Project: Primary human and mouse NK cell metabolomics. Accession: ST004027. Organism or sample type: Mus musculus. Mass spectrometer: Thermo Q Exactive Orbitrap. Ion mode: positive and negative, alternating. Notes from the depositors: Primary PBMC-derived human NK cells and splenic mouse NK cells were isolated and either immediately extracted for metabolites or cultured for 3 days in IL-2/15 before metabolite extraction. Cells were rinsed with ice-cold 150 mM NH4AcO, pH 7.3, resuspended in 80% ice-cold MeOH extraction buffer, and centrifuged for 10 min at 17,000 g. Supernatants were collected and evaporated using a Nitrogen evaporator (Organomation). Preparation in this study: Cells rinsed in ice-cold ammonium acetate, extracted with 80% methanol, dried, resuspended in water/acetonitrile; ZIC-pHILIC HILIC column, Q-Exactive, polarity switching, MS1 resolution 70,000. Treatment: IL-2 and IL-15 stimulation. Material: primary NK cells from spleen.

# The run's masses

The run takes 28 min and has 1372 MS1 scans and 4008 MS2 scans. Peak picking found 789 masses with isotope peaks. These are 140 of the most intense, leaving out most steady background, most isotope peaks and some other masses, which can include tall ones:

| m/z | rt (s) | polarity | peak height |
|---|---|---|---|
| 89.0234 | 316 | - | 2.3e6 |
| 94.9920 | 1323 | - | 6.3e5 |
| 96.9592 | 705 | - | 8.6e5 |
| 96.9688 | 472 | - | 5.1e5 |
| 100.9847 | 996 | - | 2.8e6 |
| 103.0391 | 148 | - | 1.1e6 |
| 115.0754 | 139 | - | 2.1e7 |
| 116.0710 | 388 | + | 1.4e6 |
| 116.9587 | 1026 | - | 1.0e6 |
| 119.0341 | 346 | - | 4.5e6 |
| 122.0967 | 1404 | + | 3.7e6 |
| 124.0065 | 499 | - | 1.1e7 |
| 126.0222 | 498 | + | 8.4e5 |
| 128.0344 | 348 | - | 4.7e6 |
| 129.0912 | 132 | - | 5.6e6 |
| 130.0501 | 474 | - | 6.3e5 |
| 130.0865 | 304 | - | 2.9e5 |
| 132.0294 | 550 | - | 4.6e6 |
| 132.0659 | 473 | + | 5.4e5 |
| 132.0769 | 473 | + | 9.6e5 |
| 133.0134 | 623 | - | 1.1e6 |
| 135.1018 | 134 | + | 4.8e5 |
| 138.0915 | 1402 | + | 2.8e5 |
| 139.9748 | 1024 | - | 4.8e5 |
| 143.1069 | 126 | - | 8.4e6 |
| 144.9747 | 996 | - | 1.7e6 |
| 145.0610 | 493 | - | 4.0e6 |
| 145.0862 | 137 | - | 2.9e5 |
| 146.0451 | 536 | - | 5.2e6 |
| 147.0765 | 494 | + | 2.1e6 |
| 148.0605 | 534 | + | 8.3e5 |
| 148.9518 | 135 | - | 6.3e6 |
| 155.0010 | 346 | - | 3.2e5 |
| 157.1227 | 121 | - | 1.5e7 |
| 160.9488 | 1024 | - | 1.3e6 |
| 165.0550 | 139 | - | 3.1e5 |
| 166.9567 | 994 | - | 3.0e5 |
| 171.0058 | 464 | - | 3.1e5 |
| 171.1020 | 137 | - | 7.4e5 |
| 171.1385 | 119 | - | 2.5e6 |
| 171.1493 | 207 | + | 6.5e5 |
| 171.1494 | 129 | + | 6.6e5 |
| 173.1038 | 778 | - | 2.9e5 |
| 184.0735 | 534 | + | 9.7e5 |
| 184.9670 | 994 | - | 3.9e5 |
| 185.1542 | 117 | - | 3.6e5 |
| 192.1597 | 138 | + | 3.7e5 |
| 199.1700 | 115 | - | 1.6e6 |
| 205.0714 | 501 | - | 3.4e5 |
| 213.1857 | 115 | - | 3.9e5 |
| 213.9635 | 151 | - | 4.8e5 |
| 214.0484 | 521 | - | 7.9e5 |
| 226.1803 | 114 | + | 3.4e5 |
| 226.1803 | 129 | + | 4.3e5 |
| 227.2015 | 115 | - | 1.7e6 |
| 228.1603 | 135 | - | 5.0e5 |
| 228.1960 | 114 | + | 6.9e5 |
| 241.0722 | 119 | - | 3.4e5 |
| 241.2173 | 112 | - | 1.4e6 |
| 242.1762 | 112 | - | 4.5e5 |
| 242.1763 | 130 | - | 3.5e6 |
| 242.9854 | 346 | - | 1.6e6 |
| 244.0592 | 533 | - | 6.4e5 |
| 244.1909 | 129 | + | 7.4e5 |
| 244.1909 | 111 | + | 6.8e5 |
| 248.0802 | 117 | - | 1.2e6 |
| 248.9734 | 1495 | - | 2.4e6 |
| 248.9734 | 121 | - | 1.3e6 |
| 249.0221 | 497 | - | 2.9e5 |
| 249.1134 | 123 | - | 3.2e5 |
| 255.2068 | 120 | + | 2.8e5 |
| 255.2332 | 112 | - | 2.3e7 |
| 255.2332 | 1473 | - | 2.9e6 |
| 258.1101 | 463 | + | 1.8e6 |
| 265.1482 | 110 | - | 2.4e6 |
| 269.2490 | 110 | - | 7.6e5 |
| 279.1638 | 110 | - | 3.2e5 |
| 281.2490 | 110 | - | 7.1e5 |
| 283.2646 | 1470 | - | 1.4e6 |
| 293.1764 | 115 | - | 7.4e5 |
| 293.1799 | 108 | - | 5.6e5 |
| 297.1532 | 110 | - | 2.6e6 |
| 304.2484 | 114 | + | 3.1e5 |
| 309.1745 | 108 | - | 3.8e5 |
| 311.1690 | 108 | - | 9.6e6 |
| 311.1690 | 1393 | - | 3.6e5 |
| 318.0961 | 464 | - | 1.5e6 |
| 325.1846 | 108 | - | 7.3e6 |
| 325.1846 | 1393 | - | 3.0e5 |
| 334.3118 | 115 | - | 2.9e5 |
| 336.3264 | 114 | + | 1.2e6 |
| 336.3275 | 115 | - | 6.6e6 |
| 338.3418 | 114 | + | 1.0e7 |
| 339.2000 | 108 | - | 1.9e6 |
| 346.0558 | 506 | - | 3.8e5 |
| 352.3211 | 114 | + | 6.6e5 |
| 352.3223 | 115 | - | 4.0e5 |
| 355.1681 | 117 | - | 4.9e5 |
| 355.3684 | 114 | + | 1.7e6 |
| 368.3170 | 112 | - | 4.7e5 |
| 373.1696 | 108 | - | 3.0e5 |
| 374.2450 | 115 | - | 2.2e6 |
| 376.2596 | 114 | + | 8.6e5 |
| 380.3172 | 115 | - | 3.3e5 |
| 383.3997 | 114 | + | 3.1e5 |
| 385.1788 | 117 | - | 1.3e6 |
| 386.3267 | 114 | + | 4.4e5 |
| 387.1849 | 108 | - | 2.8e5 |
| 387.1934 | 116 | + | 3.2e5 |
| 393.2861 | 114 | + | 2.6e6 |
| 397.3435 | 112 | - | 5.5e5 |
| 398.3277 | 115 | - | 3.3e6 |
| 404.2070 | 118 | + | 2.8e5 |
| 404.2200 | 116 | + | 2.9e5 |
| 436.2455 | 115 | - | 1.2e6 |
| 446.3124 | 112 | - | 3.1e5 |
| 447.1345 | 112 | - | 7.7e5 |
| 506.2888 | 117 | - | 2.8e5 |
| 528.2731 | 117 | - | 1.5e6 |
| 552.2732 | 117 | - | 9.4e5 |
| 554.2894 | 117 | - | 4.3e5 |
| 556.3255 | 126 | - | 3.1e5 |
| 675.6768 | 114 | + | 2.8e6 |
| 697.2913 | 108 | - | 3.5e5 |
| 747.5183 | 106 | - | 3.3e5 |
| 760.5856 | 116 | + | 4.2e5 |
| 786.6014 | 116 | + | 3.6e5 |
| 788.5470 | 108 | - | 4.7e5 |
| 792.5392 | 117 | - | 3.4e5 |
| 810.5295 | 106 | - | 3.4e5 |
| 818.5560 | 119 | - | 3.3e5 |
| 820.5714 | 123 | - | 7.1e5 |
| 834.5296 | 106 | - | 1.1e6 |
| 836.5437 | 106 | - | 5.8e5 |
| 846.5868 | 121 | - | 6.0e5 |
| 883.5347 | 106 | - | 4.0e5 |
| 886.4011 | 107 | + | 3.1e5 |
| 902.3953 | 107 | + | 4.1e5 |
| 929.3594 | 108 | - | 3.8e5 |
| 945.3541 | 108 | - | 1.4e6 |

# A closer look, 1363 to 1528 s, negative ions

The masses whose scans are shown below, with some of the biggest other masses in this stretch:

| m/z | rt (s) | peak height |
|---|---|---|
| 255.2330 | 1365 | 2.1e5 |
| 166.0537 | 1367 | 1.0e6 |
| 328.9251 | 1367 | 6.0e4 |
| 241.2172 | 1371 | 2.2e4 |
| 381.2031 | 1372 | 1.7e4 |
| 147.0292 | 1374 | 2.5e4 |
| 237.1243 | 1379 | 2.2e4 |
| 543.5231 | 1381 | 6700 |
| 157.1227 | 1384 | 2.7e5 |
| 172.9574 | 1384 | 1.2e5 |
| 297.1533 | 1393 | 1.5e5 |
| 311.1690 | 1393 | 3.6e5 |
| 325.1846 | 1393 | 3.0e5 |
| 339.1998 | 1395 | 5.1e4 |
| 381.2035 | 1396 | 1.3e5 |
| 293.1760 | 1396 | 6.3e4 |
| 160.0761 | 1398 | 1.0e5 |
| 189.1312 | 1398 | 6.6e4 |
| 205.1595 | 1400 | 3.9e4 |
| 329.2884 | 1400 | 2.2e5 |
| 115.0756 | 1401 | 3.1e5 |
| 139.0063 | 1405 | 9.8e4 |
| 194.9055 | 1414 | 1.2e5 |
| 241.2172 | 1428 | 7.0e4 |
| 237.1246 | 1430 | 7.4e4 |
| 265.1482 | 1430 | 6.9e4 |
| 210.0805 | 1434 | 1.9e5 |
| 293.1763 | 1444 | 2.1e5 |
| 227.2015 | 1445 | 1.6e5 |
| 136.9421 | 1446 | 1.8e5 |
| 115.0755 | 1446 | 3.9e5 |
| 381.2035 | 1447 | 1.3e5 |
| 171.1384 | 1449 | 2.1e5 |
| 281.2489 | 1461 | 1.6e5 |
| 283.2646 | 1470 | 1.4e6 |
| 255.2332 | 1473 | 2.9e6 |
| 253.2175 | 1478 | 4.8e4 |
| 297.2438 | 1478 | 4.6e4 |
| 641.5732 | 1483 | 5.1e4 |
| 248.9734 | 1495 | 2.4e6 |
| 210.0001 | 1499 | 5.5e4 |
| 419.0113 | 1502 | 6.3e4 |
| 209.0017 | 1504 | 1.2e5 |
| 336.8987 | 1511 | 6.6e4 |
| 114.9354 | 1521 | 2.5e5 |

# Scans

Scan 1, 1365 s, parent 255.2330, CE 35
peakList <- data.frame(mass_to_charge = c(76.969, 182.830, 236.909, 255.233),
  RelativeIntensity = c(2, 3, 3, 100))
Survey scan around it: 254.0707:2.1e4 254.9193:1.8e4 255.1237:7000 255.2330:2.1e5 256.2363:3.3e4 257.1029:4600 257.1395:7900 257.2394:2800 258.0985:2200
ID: Tentative composition C16H31O2-.

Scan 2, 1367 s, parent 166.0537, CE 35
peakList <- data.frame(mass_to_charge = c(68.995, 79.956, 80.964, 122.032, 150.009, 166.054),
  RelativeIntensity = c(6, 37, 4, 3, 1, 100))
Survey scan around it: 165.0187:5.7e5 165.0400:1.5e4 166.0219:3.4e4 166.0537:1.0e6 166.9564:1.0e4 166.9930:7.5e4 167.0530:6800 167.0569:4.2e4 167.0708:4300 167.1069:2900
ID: Ranked ion formulas (unconfirmed): C5H12NO3S-, score 0.43.

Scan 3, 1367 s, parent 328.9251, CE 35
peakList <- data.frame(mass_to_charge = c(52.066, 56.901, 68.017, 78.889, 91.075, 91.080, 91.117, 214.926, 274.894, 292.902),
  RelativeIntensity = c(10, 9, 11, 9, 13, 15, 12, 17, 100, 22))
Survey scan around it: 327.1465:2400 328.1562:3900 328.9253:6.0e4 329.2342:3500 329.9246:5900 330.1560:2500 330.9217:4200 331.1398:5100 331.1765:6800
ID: Reads as inorganic or metal-containing ion. Confidence 0.80.

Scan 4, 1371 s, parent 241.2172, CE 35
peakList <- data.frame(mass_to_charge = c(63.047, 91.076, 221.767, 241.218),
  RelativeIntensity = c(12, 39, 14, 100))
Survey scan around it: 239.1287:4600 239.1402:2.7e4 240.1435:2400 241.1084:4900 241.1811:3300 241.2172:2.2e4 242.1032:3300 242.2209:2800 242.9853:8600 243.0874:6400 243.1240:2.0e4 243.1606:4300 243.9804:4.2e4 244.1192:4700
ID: Tentative composition C15H29O2-. Confidence 0.75.

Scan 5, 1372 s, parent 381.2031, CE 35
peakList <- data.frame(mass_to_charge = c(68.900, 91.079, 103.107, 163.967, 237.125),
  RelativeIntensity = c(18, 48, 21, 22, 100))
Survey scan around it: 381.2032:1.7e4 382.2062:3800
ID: Tentative composition C19H29N2O6-. Confidence 0.54.

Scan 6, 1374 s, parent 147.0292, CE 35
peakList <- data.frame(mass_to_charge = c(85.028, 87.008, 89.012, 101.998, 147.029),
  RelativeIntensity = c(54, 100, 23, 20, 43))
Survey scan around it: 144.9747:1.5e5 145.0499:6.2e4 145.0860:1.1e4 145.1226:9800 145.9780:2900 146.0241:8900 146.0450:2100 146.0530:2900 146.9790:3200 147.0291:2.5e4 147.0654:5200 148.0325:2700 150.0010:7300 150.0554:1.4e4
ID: Tentative composition C5H7O5-. Confidence 0.76.

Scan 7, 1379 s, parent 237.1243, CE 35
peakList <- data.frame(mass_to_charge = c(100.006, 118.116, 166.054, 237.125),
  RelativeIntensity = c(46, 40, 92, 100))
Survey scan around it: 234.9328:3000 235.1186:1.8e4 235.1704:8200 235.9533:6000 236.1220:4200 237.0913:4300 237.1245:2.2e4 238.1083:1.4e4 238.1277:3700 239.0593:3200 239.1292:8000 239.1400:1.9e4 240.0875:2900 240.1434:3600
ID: Tentative composition C12H17N2O3-.

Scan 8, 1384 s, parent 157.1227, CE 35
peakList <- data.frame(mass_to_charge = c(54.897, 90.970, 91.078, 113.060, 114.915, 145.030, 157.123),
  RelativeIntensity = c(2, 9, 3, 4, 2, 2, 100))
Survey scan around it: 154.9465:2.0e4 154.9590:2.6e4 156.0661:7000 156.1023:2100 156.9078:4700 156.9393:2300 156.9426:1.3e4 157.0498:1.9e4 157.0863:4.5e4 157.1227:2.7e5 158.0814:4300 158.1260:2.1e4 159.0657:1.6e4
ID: Tentative composition C9H17O2-. A better scan would help confirm this.

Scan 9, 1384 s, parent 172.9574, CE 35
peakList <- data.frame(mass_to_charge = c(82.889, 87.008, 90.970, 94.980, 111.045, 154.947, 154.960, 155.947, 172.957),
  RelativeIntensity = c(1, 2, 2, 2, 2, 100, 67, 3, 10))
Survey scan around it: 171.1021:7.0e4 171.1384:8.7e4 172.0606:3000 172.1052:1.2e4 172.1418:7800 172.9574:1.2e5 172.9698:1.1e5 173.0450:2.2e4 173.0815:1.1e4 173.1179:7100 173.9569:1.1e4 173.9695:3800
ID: Reads as inorganic or metal-containing ion. Confidence 0.80. The spectrum may be mixed.

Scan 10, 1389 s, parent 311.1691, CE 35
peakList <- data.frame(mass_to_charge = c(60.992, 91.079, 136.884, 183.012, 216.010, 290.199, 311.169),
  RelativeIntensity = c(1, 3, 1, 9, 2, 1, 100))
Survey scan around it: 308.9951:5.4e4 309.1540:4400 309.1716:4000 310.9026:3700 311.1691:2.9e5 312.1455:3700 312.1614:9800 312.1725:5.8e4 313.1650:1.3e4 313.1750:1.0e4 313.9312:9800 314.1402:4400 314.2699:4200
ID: Ranked ion formulas (unconfirmed): C20H23O3-, score 0.11.

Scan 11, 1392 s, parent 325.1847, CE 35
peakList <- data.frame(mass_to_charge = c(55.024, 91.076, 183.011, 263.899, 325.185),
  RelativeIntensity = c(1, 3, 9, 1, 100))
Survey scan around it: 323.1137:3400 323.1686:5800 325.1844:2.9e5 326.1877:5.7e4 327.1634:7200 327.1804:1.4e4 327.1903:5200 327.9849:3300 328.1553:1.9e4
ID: Tentative composition C18H29O3S-. Confidence 0.54.

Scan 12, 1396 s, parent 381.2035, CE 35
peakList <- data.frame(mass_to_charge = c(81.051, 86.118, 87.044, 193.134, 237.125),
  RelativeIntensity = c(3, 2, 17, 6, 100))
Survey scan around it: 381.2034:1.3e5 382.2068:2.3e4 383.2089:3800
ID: Ranked ion formulas (unconfirmed): C19H29N2O6-, score 0.45. Small ions: 87.044 C4H7O2-.

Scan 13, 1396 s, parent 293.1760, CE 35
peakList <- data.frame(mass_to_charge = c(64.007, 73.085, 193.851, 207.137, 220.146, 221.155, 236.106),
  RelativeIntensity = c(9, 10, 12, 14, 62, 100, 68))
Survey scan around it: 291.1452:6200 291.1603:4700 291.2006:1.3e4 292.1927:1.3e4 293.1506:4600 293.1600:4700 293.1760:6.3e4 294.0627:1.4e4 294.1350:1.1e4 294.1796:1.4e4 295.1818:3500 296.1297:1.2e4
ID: [M-H]- of C17H26O4; a weak lead is CC(C)(C)C1=CC(O)(CCC(=O)O)C=C(C(C)(C)C)C1=O or something close to it. Confidence 0.51.
Possible structures for C17H26O4 [M-H]- (probability):
- 0.33 CC(C)(C)C1=CC(O)(CCC(=O)O)C=C(C(C)(C)C)C1=O
- 0.10 2-(3,5-ditert-butyl-4-hydroxyphenoxy)propanoic acid, CC(Oc1cc(C(C)(C)C)c(O)c(C(C)(C)C)c1)C(=O)O
- 0.57 none of these

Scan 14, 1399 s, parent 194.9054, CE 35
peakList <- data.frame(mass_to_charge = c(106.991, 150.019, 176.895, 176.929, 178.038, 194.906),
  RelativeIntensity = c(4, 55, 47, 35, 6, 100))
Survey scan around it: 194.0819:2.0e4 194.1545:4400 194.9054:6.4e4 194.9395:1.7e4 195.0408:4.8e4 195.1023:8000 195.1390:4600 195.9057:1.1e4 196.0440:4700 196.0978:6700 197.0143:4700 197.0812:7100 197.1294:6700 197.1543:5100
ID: Reads as inorganic or metal-containing ion. A better scan would help confirm this. Confidence 0.78. The spectrum may be mixed.

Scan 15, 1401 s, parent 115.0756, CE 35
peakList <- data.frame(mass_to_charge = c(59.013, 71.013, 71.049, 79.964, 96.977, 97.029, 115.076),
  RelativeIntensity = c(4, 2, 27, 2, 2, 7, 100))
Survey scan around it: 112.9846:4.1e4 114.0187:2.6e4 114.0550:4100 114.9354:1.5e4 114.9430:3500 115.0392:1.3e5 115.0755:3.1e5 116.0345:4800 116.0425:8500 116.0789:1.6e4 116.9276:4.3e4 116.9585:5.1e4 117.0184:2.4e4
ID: Ranked ion formulas (unconfirmed): C6H11O2-, score 0.63. If right, neutral C6H12O2, [M-H]-. Losses from the precursor: C4H8 to 59.013. Small ions: 71.013 C3H3O2-, 59.013 C2H3O2-.

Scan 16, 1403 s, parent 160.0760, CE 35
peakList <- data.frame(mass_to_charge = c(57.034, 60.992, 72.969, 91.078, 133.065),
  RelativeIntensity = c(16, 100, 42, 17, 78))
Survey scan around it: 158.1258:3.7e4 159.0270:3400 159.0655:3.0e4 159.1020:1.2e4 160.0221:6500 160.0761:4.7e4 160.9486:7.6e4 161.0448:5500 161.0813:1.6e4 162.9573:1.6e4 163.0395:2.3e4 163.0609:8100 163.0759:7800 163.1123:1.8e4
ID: Losses from the precursor: HCN to 133.065. Small ions: 91.078 C4H11O2-.

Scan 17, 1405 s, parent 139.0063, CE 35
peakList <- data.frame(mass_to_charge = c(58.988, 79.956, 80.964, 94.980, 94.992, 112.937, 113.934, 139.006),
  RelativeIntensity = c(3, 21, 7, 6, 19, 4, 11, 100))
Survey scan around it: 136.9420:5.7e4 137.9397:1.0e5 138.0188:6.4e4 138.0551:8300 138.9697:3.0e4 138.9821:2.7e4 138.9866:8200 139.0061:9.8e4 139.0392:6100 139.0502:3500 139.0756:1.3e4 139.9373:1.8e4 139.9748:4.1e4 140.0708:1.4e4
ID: Reads as inorganic or metal-containing ion. Confidence 0.80.

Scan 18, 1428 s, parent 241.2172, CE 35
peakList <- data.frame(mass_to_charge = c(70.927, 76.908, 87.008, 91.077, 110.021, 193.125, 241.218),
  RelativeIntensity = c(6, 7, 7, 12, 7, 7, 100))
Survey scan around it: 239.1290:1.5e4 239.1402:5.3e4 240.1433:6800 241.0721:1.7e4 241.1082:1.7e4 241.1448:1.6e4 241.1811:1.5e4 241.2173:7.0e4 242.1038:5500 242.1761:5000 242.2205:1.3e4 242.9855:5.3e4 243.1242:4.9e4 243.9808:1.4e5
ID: Tentative composition C15H29O2-.

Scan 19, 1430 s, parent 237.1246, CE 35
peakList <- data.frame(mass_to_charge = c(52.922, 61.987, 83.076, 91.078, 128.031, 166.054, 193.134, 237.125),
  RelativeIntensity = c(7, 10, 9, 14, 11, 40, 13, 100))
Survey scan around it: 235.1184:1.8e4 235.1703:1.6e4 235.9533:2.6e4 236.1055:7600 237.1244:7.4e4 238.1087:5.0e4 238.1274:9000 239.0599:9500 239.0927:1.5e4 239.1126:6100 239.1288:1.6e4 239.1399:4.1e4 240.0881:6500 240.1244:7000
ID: Ranked ion formulas (unconfirmed): C12H17N2O3-, score 0.82. Losses from the precursor: CO2 to 193.134. Small ions: 91.078 C4H11O2-.

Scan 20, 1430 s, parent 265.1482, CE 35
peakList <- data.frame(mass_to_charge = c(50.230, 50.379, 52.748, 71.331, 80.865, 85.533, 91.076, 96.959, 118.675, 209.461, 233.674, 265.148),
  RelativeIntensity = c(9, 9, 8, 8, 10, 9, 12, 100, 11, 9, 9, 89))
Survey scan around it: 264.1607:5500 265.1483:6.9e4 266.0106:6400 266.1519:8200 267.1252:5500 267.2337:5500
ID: Tentative composition C12H25O4S-. Confidence 0.72. Class: Organic sulfuric acids and derivatives. A better scan would help confirm this.
Possible structures for C12H26O4S [M-H]- (probability):
- 0.21 Dodecyl sulfate, CCCCCCCCCCCCOS(=O)(=O)O
- 0.79 none of these

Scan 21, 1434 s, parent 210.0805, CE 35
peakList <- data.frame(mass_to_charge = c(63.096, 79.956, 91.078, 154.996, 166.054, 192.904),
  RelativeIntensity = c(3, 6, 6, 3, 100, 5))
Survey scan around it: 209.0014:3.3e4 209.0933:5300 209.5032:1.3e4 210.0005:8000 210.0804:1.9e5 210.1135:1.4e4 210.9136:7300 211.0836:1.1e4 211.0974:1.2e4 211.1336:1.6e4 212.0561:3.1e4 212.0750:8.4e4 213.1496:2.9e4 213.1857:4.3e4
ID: Ranked ion formulas (unconfirmed): C7H16NO4S-, score 0.66. If right, neutral C7H17NO4S, [M-H]-. Small ions: 91.078 C4H11O2-.

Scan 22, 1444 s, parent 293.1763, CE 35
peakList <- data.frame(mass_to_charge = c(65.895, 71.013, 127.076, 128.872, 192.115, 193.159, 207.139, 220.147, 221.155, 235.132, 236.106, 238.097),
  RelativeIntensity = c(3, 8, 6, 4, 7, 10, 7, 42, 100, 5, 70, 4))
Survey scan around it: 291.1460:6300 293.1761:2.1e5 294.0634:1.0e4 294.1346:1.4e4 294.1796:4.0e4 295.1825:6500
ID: [M-H]- of C17H26O4; a weak lead is CC(C)(C)C1=CC(O)(CCC(=O)O)C=C(C(C)(C)C)C1=O or something close to it. Confidence 0.51.
Possible structures for C17H26O4 [M-H]- (probability):
- 0.34 CC(C)(C)C1=CC(O)(CCC(=O)O)C=C(C(C)(C)C)C1=O
- 0.10 2-(3,5-ditert-butyl-4-hydroxyphenoxy)propanoic acid, CC(Oc1cc(C(C)(C)C)c(O)c(C(C)(C)C)c1)C(=O)O
- 0.56 none of these

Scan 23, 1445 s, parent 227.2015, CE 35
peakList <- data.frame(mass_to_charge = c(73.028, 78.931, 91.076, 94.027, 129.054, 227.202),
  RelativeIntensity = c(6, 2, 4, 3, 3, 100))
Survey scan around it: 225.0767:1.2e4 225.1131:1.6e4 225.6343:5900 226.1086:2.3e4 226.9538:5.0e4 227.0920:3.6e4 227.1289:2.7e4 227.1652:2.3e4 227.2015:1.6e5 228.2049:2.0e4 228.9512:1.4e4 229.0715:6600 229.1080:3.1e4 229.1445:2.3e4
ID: Tentative composition C14H27O2-. A better scan would help confirm this. Confidence 0.72.

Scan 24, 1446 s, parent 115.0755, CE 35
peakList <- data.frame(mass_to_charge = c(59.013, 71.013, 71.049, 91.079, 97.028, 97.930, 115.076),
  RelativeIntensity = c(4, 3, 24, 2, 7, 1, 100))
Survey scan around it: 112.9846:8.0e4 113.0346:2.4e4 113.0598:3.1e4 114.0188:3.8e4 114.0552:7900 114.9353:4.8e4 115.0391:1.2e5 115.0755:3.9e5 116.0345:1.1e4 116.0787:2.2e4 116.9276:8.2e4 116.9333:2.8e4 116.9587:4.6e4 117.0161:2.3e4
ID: Losses from the precursor: C4H8 to 59.013. Small ions: 71.013 C3H3O2-, 59.013 C2H3O2-.

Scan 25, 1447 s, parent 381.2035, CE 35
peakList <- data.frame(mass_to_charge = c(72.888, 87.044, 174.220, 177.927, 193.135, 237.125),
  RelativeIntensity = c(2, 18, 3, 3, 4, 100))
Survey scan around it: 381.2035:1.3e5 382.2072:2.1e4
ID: Ranked ion formulas (unconfirmed): C19H29N2O6-, score 0.32. Small ions: 87.044 C4H7O2-.

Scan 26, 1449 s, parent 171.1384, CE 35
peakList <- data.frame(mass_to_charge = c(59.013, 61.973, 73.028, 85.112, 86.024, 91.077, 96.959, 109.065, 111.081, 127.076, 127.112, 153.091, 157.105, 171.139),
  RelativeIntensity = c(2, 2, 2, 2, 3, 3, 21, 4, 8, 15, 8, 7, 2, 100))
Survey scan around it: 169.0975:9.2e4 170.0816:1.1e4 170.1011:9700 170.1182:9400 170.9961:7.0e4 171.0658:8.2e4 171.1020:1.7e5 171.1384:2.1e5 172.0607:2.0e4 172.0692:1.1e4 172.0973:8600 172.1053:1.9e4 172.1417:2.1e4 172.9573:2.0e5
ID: Tentative composition C10H19O2-. Confidence 0.73. The spectrum may be mixed.

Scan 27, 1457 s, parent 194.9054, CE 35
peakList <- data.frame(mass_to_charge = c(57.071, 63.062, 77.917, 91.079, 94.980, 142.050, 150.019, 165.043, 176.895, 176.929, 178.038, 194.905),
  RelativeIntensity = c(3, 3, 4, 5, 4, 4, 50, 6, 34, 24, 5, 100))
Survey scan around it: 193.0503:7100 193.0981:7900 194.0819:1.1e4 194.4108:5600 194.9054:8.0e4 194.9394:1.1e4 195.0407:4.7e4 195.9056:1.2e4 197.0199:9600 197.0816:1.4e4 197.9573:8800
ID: Reads as inorganic or metal-containing ion. A better scan would help confirm this. Confidence 0.77.

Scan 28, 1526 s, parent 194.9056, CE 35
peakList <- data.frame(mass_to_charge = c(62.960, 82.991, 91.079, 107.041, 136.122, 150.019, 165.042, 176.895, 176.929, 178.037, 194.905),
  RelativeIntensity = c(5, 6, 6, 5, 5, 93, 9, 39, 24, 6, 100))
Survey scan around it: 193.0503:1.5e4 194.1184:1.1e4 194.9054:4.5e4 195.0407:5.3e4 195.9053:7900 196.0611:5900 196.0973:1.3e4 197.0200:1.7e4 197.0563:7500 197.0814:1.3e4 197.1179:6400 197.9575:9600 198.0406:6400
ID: Reads as inorganic or metal-containing ion. A better scan would help confirm this. Confidence 0.78. The spectrum may be mixed.

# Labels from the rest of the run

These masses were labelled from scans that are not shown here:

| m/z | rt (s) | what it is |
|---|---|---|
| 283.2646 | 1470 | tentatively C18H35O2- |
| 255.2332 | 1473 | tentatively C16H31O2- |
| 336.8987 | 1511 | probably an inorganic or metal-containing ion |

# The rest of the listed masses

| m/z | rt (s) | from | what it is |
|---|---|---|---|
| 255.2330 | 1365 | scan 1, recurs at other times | tentatively C16H31O2- (perhaps background, or a peak's tail) |
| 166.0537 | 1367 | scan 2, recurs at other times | unassigned (perhaps background, or a peak's tail) |
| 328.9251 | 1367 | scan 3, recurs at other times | probably an inorganic or metal-containing ion (perhaps background, or a peak's tail) |
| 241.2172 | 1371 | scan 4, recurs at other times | tentatively C15H29O2- (perhaps background, or a peak's tail) |
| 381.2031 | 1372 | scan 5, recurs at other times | tentatively C19H29N2O6- (perhaps background, or a peak's tail) |
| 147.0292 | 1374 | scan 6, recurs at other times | tentatively C5H7O5- (perhaps background, or a peak's tail) |
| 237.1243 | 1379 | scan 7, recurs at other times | tentatively C12H17N2O3- (perhaps background, or a peak's tail) |
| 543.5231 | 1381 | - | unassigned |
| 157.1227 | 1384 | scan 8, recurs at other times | tentatively C9H17O2- (perhaps background, or a peak's tail) |
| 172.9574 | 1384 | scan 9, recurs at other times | probably an inorganic or metal-containing ion (perhaps background, or a peak's tail) |
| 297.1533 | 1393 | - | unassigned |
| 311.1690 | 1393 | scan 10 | unassigned |
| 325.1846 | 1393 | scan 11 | tentatively C18H29O3S- |
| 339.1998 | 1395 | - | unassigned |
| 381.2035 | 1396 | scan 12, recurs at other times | unassigned (perhaps background, or a peak's tail) |
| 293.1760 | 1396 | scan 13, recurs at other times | tentatively CC(C)(C)C1=CC(O)(CCC(=O)O)C=C(C(C)(C)C)C1=O or an isomer, C17H26O4 [M-H]-, usually a lab contaminant (perhaps background, or a peak's tail) |
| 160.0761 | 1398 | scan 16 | unassigned |
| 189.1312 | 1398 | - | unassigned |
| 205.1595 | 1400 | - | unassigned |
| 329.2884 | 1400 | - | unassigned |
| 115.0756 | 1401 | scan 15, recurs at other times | unassigned (perhaps background, or a peak's tail) |
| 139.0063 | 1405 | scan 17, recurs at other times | probably an inorganic or metal-containing ion (perhaps background, or a peak's tail) |
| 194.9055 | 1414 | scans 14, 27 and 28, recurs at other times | probably an inorganic or metal-containing ion (perhaps background, or a peak's tail) |
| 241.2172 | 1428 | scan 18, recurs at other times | tentatively C15H29O2- (perhaps background, or a peak's tail) |
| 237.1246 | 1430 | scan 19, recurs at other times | unassigned (perhaps background, or a peak's tail) |
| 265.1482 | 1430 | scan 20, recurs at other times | tentatively C12H25O4S- (perhaps background, or a peak's tail) |
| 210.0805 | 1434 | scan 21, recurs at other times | unassigned (perhaps background, or a peak's tail) |
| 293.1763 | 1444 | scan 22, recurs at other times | tentatively CC(C)(C)C1=CC(O)(CCC(=O)O)C=C(C(C)(C)C)C1=O or an isomer, C17H26O4 [M-H]-, usually a lab contaminant (perhaps background, or a peak's tail) |
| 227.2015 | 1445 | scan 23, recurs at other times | tentatively C14H27O2- (perhaps background, or a peak's tail) |
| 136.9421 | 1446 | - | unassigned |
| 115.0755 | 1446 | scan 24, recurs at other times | unassigned (perhaps background, or a peak's tail) |
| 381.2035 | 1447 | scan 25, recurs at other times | unassigned (perhaps background, or a peak's tail) |
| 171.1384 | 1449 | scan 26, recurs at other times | tentatively C10H19O2- (the spectrum may be mixed) (perhaps background, or a peak's tail) |
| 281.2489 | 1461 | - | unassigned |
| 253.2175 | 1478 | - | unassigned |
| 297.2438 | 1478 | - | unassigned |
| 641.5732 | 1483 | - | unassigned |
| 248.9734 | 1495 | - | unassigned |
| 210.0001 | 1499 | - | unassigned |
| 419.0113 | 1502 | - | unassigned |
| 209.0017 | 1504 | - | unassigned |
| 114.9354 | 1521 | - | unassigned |